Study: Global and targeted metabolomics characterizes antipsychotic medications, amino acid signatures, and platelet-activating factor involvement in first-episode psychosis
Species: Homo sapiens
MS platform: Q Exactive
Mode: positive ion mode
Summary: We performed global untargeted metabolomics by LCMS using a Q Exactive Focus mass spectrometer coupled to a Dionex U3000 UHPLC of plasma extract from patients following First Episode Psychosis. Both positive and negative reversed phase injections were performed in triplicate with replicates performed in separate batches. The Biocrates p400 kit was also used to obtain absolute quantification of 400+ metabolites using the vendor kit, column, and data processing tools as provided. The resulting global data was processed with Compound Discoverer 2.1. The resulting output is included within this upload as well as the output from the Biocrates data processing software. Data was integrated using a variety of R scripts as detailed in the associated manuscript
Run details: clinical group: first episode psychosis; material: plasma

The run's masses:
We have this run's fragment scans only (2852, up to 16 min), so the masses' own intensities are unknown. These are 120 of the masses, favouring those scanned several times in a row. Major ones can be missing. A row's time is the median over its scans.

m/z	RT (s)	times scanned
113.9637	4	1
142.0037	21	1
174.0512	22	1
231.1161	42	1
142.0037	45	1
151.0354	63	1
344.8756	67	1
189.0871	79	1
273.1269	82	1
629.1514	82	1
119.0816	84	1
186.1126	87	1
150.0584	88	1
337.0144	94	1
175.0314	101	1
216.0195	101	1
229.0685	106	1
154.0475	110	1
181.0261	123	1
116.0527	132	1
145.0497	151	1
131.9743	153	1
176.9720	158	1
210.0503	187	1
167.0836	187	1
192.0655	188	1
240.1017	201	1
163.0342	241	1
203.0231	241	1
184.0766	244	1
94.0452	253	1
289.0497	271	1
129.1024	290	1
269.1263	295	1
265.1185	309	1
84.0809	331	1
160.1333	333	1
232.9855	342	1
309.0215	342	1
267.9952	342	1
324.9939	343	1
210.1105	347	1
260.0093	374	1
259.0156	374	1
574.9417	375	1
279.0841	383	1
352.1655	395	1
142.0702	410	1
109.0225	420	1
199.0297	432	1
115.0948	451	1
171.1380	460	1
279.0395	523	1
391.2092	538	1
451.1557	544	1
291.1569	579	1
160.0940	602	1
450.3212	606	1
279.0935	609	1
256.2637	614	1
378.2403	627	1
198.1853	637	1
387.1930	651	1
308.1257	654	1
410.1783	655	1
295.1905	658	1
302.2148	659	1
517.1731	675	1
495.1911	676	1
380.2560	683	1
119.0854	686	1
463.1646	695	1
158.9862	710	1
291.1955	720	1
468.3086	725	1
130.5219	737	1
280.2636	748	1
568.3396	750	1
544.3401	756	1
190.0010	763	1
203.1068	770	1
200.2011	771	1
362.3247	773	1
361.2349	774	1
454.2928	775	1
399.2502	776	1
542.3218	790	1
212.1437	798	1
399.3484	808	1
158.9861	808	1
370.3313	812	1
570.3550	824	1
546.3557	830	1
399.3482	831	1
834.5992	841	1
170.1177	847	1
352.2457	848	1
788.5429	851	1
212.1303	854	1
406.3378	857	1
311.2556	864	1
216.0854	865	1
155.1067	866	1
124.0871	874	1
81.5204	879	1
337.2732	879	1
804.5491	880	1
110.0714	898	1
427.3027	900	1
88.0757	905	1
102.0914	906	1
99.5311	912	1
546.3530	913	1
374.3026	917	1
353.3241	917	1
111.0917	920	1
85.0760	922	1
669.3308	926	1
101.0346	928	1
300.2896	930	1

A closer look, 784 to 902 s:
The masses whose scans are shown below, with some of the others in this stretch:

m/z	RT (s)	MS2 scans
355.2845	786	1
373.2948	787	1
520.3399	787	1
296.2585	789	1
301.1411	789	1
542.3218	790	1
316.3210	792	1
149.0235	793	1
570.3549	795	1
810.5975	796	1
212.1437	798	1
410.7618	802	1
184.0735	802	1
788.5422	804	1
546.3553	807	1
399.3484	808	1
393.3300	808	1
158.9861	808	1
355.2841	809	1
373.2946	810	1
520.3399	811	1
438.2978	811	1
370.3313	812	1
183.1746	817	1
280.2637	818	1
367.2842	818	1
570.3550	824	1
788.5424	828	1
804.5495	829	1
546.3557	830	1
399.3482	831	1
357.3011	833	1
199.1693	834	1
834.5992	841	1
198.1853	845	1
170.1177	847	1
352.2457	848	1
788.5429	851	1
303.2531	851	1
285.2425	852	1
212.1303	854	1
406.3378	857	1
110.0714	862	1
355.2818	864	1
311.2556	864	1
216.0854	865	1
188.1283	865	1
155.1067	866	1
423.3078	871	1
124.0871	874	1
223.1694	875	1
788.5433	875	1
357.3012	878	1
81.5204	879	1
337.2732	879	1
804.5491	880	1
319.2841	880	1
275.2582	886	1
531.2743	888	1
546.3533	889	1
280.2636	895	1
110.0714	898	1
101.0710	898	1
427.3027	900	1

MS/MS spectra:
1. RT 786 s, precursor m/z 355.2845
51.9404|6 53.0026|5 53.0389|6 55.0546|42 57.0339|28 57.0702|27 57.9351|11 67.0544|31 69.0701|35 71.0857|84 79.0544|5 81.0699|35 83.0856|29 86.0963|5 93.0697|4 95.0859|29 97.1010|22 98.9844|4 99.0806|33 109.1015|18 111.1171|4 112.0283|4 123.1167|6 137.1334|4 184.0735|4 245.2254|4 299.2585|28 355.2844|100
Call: The ion is C21H39O4+.
Peak assignments:
- 53.0026 = C3HO+
- 53.0389 = C4H5+
- 55.0546 = C4H7+
- 57.0339 = C3H5O+
- 57.0702 = C4H9+
- 67.0544 = C5H7+
- 69.0701 = C5H9+
- 71.0857 = C5H11+
- 79.0544 = C6H7+
- 81.0699 = C6H9+
- 83.0856 = C6H11+
- 93.0697 = C7H9+
- 95.0859 = C7H11+
- 97.1010 = C7H13+
- 99.0806 = C6H11O+
- 109.1015 = C8H13+
- 111.1171 = C8H15+
- 123.1167 = C9H15+
- 137.1334 = C10H17+
- 299.2585 = C18H35O3+
- 355.2844 = C21H39O4+ (precursor)

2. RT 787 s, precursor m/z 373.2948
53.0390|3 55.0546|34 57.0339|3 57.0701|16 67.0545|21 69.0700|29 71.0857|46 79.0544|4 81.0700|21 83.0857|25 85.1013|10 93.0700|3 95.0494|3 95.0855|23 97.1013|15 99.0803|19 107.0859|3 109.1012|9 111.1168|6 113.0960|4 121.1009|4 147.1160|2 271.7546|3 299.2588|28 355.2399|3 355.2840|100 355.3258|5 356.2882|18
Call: A weak lead: MG 18:1;O, C21H40O5, [M+H]+.
Peak assignments:
- 55.0546 = C4H7+
- 57.0701 = C4H9+
- 67.0545 = C5H7+
- 69.0700 = C5H9+
- 71.0857 = C5H11+
- 81.0700 = C6H9+
- 83.0857 = C6H11+
- 85.1013 = C6H13+
- 95.0855 = C7H11+
- 97.1013 = C7H13+
- 99.0803 = C6H11O+
- 109.1012 = C8H13+
- 111.1168 = C8H15+
- 299.2588 = C18H35O3+
- 355.2840 = C21H39O4+

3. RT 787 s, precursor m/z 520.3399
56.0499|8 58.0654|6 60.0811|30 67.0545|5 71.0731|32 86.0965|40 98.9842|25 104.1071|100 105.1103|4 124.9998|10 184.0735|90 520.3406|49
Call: lysophosphatidylcholine; LPC 18:2; C26H50NO7P; [M+H]+. Double-bond position and branching are not determined.
Peak assignments:
- 56.0499 = C3H6N+
- 58.0654 = C3H8N+
- 60.0811 = C3H10N+
- 67.0545 = C5H7+
- 86.0965 = C5H12N+
- 98.9842 = H4O4P+
- 104.1071 = C5H14NO+
- 124.9998 = C2H6O4P+
- 184.0735 = C5H15NO4P+
- 520.3406 = C26H51NO7P+ (precursor)

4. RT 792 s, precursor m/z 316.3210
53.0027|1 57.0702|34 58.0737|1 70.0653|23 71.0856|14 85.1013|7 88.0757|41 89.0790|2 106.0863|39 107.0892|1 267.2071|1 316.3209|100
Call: The ion is C19H42NO2+.
Peak assignments:
- 57.0702 = C4H9+
- 71.0856 = C5H11+
- 85.1013 = C6H13+
- 316.3209 = C19H42NO2+ (precursor)

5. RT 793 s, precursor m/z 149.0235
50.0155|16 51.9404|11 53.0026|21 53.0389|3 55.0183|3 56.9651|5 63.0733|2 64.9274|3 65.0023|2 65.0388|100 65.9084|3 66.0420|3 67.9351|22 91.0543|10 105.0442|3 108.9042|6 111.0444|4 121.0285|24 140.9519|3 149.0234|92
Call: The ion is C8H5O3+.
Peak assignments:
- 50.0155 = C4H2+•
- 53.0026 = C3HO+
- 65.0388 = C5H5+
- 121.0285 = C7H5O2+
- 149.0234 = C8H5O3+ (precursor)

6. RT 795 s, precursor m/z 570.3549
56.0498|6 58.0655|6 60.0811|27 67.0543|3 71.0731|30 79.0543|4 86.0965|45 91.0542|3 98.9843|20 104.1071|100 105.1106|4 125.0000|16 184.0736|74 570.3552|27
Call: Fragments are those of a lysophosphatidylcholine. Mass fits LPC 22:5, C30H52NO7P, as [M+H]+.
Peak assignments:
- 56.0498 = C3H6N+
- 58.0655 = C3H8N+
- 60.0811 = C3H10N+
- 86.0965 = C5H12N+
- 98.9843 = H4O4P+
- 104.1071 = C5H14NO+
- 125.0000 = C2H6O4P+
- 184.0736 = C5H15NO4P+
- 570.3552 = C30H53NO7P+ (precursor)

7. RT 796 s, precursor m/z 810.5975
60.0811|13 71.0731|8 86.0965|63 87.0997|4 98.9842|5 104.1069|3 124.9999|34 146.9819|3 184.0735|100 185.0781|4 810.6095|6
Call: Likely formula C46H84NO8P ([M+H]+, ion C46H85NO8P+). Likely class: Glycerophospholipids.
Peak assignments:
- 60.0811 = C3H10N+
- 86.0965 = C5H12N+
- 98.9842 = H4O4P+
- 124.9999 = C2H6O4P+
- 184.0735 = C5H15NO4P+
- 810.6095 = C46H85NO8P+ (precursor)

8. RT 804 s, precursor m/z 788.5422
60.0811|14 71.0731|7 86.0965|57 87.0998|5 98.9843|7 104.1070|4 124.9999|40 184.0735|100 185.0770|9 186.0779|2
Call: Probably PS 36:2, C42H78NO10P, as [M+H]+.
Peak assignments:
- 60.0811 = C3H10N+
- 86.0965 = C5H12N+
- 98.9843 = H4O4P+
- 104.1070 = C5H14NO+
- 124.9999 = C2H6O4P+
- 184.0735 = C5H15NO4P+

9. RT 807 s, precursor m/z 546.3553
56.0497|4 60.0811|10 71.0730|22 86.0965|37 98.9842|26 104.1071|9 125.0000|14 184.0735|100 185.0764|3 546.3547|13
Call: Lipid: LPC 20:3 (C28H52NO7P, [M+H]+).
Peak assignments:
- 60.0811 = C3H10N+
- 86.0965 = C5H12N+
- 98.9842 = H4O4P+
- 104.1071 = C5H14NO+
- 125.0000 = C2H6O4P+
- 184.0735 = C5H15NO4P+
- 546.3547 = C28H53NO7P+ (precursor)

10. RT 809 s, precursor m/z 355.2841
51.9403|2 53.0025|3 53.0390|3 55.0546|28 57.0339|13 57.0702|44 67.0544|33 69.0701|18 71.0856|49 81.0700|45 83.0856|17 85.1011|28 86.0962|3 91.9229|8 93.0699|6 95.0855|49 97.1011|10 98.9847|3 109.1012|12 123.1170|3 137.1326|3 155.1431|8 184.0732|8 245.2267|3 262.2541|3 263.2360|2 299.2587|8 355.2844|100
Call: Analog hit: MG 14:0 | [M+H-H2O]+ | delta +70.0419 | +C4H6O. That gives C21H39O4+. Treat the relationship as a lead only.
Peak assignments:
- 53.0025 = C3HO+
- 55.0546 = C4H7+
- 57.0339 = C3H5O+
- 57.0702 = C4H9+
- 67.0544 = C5H7+
- 69.0701 = C5H9+
- 71.0856 = C5H11+
- 81.0700 = C6H9+
- 83.0856 = C6H11+
- 85.1011 = C6H13+
- 95.0855 = C7H11+
- 97.1011 = C7H13+
- 109.1012 = C8H13+
- 123.1170 = C9H15+
- 137.1326 = C10H17+
- 155.1431 = C10H19O+
- 299.2587 = C18H35O3+
- 355.2844 = C21H39O4+ (precursor)

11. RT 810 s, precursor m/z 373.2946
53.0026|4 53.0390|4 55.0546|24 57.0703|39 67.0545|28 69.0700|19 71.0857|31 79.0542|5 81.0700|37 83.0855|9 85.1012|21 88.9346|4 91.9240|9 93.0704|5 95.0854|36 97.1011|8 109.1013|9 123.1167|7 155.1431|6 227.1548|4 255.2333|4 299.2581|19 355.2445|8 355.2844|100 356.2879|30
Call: A weak lead: MG 18:1;O, C21H40O5, [M+H]+.
Peak assignments:
- 53.0390 = C4H5+
- 55.0546 = C4H7+
- 57.0703 = C4H9+
- 67.0545 = C5H7+
- 69.0700 = C5H9+
- 71.0857 = C5H11+
- 79.0542 = C6H7+
- 81.0700 = C6H9+
- 83.0855 = C6H11+
- 85.1012 = C6H13+
- 93.0704 = C7H9+
- 95.0854 = C7H11+
- 97.1011 = C7H13+
- 109.1013 = C8H13+
- 123.1167 = C9H15+
- 155.1431 = C10H19O+
- 299.2581 = C18H35O3+
- 355.2844 = C21H39O4+

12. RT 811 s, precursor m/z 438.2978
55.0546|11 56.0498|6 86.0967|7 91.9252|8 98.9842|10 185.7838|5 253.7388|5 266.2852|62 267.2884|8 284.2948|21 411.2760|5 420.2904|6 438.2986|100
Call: Likely formula C21H44NO6P ([M+H]+, ion C21H45NO6P+). Likely class: Glycerophospholipids.
Peak assignments:
- 55.0546 = C4H7+
- 56.0498 = C3H6N+
- 86.0967 = C5H12N+
- 98.9842 = H4O4P+
- 266.2852 = C18H36N+
- 284.2948 = C18H38NO+
- 438.2986 = C21H45NO6P+ (precursor)

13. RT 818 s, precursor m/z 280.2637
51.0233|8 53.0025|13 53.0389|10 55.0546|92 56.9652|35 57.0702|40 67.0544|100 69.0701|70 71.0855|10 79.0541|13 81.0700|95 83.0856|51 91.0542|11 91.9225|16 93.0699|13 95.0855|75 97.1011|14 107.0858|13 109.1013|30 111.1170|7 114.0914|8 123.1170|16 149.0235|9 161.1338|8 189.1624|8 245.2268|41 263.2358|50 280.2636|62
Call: The ion is C18H34NO+. Likely class: Fatty Acyls.
Peak assignments:
- 51.0233 = C4H3+
- 53.0025 = C3HO+
- 53.0389 = C4H5+
- 55.0546 = C4H7+
- 57.0702 = C4H9+
- 67.0544 = C5H7+
- 69.0701 = C5H9+
- 71.0855 = C5H11+
- 79.0541 = C6H7+
- 81.0700 = C6H9+
- 83.0856 = C6H11+
- 91.0542 = C7H7+
- 93.0699 = C7H9+
- 95.0855 = C7H11+
- 97.1011 = C7H13+
- 107.0858 = C8H11+
- 109.1013 = C8H13+
- 111.1170 = C8H15+
- 114.0914 = C6H12NO+
- 123.1170 = C9H15+
- 245.2268 = C18H29+
- 280.2636 = C18H34NO+ (precursor)

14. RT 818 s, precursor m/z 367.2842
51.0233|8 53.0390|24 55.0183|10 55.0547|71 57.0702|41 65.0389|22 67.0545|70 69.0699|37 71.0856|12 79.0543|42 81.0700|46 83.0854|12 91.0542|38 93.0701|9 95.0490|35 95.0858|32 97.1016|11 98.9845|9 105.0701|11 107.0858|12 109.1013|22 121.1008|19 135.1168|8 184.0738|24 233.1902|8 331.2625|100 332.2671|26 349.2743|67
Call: The ion is C22H39O4+.
Peak assignments:
- 51.0233 = C4H3+
- 53.0390 = C4H5+
- 55.0183 = C3H3O+
- 55.0547 = C4H7+
- 57.0702 = C4H9+
- 65.0389 = C5H5+
- 67.0545 = C5H7+
- 69.0699 = C5H9+
- 71.0856 = C5H11+
- 79.0543 = C6H7+
- 81.0700 = C6H9+
- 83.0854 = C6H11+
- 91.0542 = C7H7+
- 93.0701 = C7H9+
- 95.0490 = C6H7O+
- 95.0858 = C7H11+
- 97.1016 = C7H13+
- 105.0701 = C8H9+
- 107.0858 = C8H11+
- 109.1013 = C8H13+
- 121.1008 = C9H13+
- 135.1168 = C10H15+
- 233.1902 = C16H25O+
- 331.2625 = C22H35O2+
- 349.2743 = C22H37O3+

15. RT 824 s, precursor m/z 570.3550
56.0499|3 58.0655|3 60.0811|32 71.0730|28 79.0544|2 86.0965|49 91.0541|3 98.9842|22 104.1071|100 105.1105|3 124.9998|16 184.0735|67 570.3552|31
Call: Lipid: LPC 22:5 (C30H52NO7P, [M+H]+).
Peak assignments:
- 60.0811 = C3H10N+
- 86.0965 = C5H12N+
- 98.9842 = H4O4P+
- 104.1071 = C5H14NO+
- 124.9998 = C2H6O4P+
- 184.0735 = C5H15NO4P+
- 570.3552 = C30H53NO7P+ (precursor)

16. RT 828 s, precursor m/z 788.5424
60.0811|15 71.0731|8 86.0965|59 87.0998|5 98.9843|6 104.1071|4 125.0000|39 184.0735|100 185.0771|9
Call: Probably PS 36:2, C42H78NO10P, as [M+H]+.
Peak assignments:
- 60.0811 = C3H10N+
- 86.0965 = C5H12N+
- 98.9843 = H4O4P+
- 125.0000 = C2H6O4P+
- 184.0735 = C5H15NO4P+

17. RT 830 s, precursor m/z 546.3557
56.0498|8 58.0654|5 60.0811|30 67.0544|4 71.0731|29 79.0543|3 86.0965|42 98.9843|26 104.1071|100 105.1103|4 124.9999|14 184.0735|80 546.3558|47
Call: Level 3: LPC 20:3 | C28H52NO7P | [M+H]+. Double-bond position and branching are not determined.
Peak assignments:
- 56.0498 = C3H6N+
- 58.0654 = C3H8N+
- 60.0811 = C3H10N+
- 86.0965 = C5H12N+
- 98.9843 = H4O4P+
- 104.1071 = C5H14NO+
- 124.9999 = C2H6O4P+
- 184.0735 = C5H15NO4P+
- 546.3558 = C28H53NO7P+ (precursor)

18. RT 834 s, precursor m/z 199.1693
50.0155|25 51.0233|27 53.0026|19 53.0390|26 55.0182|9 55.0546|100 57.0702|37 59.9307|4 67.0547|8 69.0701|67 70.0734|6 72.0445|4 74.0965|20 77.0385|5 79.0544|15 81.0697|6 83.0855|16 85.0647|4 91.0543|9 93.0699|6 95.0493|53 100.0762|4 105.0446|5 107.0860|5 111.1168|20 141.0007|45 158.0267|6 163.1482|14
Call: Likely formula C12H22O2 ([M+H]+, ion C12H23O2+).
Structure candidates for C12H22O2 [M+H]+, most likely first:
- Citronellyloxyacetaldehyde, CC(C)=CCCC(C)CCOCC=O: 20%
- Citronellyl acetate, CC(=O)OCCC(C)CCC=C(C)C: 9%
- none of these: 71%
Peak assignments:
- 50.0155 = C4H2+•
- 51.0233 = C4H3+
- 53.0026 = C3HO+
- 53.0390 = C4H5+
- 55.0182 = C3H3O+
- 55.0546 = C4H7+
- 57.0702 = C4H9+
- 67.0547 = C5H7+
- 69.0701 = C5H9+
- 77.0385 = C6H5+
- 79.0544 = C6H7+
- 81.0697 = C6H9+
- 83.0855 = C6H11+
- 91.0543 = C7H7+
- 93.0699 = C7H9+
- 95.0493 = C6H7O+
- 107.0860 = C8H11+
- 111.1168 = C8H15+
- 163.1482 = C12H19+

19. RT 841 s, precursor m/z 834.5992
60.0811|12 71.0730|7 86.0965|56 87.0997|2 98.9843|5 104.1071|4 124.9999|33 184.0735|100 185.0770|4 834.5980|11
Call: phosphatidylcholine; PC 40:6; C48H84NO8P; [M+H]+.
Peak assignments:
- 60.0811 = C3H10N+
- 86.0965 = C5H12N+
- 98.9843 = H4O4P+
- 104.1071 = C5H14NO+
- 124.9999 = C2H6O4P+
- 184.0735 = C5H15NO4P+
- 834.5980 = C48H85NO8P+ (precursor)

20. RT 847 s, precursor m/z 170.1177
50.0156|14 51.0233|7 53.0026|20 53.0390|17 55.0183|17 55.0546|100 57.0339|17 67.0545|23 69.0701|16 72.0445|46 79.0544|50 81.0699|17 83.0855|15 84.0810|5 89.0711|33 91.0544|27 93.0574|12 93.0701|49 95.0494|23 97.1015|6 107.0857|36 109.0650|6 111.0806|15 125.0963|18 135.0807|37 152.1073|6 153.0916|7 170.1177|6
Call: The ion is C9H16NO2+.
Peak assignments:
- 50.0156 = C4H2+•
- 51.0233 = C4H3+
- 53.0026 = C3HO+
- 53.0390 = C4H5+
- 55.0183 = C3H3O+
- 55.0546 = C4H7+
- 57.0339 = C3H5O+
- 67.0545 = C5H7+
- 69.0701 = C5H9+
- 72.0445 = C3H6NO+
- 79.0544 = C6H7+
- 81.0699 = C6H9+
- 83.0855 = C6H11+
- 84.0810 = C5H10N+
- 91.0544 = C7H7+
- 93.0574 = C6H7N+•
- 93.0701 = C7H9+
- 95.0494 = C6H7O+
- 97.1015 = C7H13+
- 107.0857 = C8H11+
- 109.0650 = C7H9O+
- 111.0806 = C7H11O+
- 125.0963 = C8H13O+
- 135.0807 = C9H11O+
- 152.1073 = C9H14NO+
- 153.0916 = C9H13O2+
- 170.1177 = C9H16NO2+ (precursor)

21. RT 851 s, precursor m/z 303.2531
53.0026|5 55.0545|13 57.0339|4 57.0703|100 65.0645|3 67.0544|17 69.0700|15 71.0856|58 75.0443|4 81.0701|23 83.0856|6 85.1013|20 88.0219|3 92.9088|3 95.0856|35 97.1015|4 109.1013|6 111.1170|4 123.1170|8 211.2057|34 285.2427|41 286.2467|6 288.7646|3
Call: Lipid MG 14:0 (C17H34O4, [M+H]+), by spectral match. Branching and the place of the chain on the backbone are not determined. (monoacylglycerol).
Peak assignments:
- 53.0026 = C3HO+
- 55.0545 = C4H7+
- 57.0339 = C3H5O+
- 57.0703 = C4H9+
- 67.0544 = C5H7+
- 69.0700 = C5H9+
- 71.0856 = C5H11+
- 81.0701 = C6H9+
- 83.0856 = C6H11+
- 85.1013 = C6H13+
- 95.0856 = C7H11+
- 97.1015 = C7H13+
- 109.1013 = C8H13+
- 111.1170 = C8H15+
- 123.1170 = C9H15+
- 211.2057 = C14H27O+
- 285.2427 = C17H33O3+

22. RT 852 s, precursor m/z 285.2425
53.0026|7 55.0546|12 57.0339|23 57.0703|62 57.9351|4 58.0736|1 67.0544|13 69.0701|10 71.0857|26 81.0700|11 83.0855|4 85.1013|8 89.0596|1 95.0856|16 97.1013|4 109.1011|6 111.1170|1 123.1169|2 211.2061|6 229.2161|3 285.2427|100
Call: Appears at about the same time as scan 21, and the two masses fit one molecule, C17H34O4, as [M+H]+ there and [M+H-H2O]+ here. So this ion is probably C17H33O3+.
Peak assignments:
- 53.0026 = C3HO+
- 55.0546 = C4H7+
- 57.0339 = C3H5O+
- 57.0703 = C4H9+
- 67.0544 = C5H7+
- 69.0701 = C5H9+
- 71.0857 = C5H11+
- 81.0700 = C6H9+
- 83.0855 = C6H11+
- 85.1013 = C6H13+
- 95.0856 = C7H11+
- 97.1013 = C7H13+
- 109.1011 = C8H13+
- 211.2061 = C14H27O+
- 229.2161 = C14H29O2+
- 285.2427 = C17H33O3+ (precursor)

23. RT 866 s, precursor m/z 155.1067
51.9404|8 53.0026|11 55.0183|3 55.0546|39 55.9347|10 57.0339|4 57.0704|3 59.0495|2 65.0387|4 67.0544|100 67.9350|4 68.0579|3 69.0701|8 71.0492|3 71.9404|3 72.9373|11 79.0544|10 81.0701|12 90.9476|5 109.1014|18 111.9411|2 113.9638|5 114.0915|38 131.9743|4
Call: Likely formula C9H14O2 ([M+H]+, ion C9H15O2+).
Peak assignments:
- 53.0026 = C3HO+
- 55.0546 = C4H7+
- 67.0544 = C5H7+
- 69.0701 = C5H9+
- 79.0544 = C6H7+
- 81.0701 = C6H9+
- 109.1014 = C8H13+

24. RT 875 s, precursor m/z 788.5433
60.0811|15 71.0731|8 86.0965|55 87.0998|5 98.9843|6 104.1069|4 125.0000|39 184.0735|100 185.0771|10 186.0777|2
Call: Probably PS 36:2, C42H78NO10P, as [M+H]+.
Peak assignments:
- 60.0811 = C3H10N+
- 86.0965 = C5H12N+
- 98.9843 = H4O4P+
- 125.0000 = C2H6O4P+
- 184.0735 = C5H15NO4P+

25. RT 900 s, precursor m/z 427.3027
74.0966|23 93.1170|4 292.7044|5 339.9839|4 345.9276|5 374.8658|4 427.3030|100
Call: Tentatively leupeptin, CC(=O)NC(CC(C)C)C(=O)NC(CC(C)C)C(=O)NC(C=O)CCCNC(=N)N or a related isomer (C20H38N6O4, [M+H]+).
Peak assignments:
- 74.0966 = C4H12N+
- 427.3030 = C20H39N6O4+ (precursor)

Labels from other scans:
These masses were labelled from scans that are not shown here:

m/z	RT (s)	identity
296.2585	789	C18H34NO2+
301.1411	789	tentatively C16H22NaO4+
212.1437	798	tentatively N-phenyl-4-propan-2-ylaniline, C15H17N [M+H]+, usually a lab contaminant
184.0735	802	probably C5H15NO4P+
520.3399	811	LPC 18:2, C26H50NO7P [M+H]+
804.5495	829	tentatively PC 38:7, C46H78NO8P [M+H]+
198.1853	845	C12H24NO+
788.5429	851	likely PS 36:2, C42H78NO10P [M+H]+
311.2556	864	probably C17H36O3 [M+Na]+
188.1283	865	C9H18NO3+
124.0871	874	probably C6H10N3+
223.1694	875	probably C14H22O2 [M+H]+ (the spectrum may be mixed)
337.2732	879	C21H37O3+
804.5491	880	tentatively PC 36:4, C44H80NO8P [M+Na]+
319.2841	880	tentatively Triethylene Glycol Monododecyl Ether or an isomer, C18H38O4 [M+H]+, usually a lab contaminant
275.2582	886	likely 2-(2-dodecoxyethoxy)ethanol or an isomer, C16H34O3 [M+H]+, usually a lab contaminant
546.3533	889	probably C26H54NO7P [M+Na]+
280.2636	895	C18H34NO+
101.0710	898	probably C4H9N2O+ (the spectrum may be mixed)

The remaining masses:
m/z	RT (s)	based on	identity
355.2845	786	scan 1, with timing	probably [M+H-H2O]+ of the molecule that gives 373.2948 (tentatively MG 18:1;O)
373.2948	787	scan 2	tentatively MG 18:1;O, C21H40O5 [M+H]+
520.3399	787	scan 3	LPC 18:2, C26H50NO7P [M+H]+
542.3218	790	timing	probably [M+Na]+ of the molecule that gives 520.3399 (LPC 18:2)
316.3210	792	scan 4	C19H42NO2+
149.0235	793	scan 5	C8H5O3+
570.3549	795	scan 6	LPC 22:5, C30H52NO7P [M+H]+
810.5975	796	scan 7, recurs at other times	probably C46H84NO8P [M+H]+ (perhaps background, or a peak's tail)
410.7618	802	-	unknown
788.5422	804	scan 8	likely PS 36:2, C42H78NO10P [M+H]+
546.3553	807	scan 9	LPC 20:3, C28H52NO7P [M+H]+
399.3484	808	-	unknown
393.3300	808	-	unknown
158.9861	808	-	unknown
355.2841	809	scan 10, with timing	probably [M+H-H2O]+ of the molecule that gives 373.2946 (tentatively MG 18:1;O)
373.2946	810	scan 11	tentatively MG 18:1;O, C21H40O5 [M+H]+
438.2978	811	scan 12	probably C21H44NO6P [M+H]+
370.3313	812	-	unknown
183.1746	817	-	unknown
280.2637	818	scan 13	C18H34NO+
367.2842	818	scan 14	C22H39O4+
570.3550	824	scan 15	LPC 22:5, C30H52NO7P [M+H]+
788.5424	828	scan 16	likely PS 36:2, C42H78NO10P [M+H]+
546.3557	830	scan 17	LPC 20:3, C28H52NO7P [M+H]+
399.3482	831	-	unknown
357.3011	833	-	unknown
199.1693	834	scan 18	probably C12H22O2 [M+H]+
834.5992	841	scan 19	PC 40:6, C48H84NO8P [M+H]+
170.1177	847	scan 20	C9H16NO2+
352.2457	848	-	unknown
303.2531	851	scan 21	putatively MG 14:0, C17H34O4 [M+H]+
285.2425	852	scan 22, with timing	probably [M+H-H2O]+ of the molecule that gives 303.2531 (putatively MG 14:0)
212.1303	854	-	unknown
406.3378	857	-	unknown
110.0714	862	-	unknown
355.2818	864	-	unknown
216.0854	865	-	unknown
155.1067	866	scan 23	probably C9H14O2 [M+H]+
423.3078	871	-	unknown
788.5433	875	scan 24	likely PS 36:2, C42H78NO10P [M+H]+
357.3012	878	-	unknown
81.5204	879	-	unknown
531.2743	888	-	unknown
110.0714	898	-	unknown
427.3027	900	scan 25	tentatively leupeptin or an isomer, C20H38N6O4 [M+H]+

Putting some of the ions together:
- At 787 s, 2 masses probably come from one molecule, tentatively MG 18:1;O (C21H40O5): 373.2948 [M+H]+ and 355.2845 [M+H-H2O]+.
- At 787 s, 2 masses probably come from one molecule, LPC 18:2 (C26H50NO7P): 520.3399 [M+H]+ and 542.3218 [M+Na]+.
- At 810 s, 2 masses probably come from one molecule, tentatively MG 18:1;O (C21H40O5): 373.2946 [M+H]+ and 355.2841 [M+H-H2O]+.
- At 851 s, 2 masses probably come from one molecule, putatively MG 14:0 (C17H34O4): 303.2531 [M+H]+ and 285.2425 [M+H-H2O]+.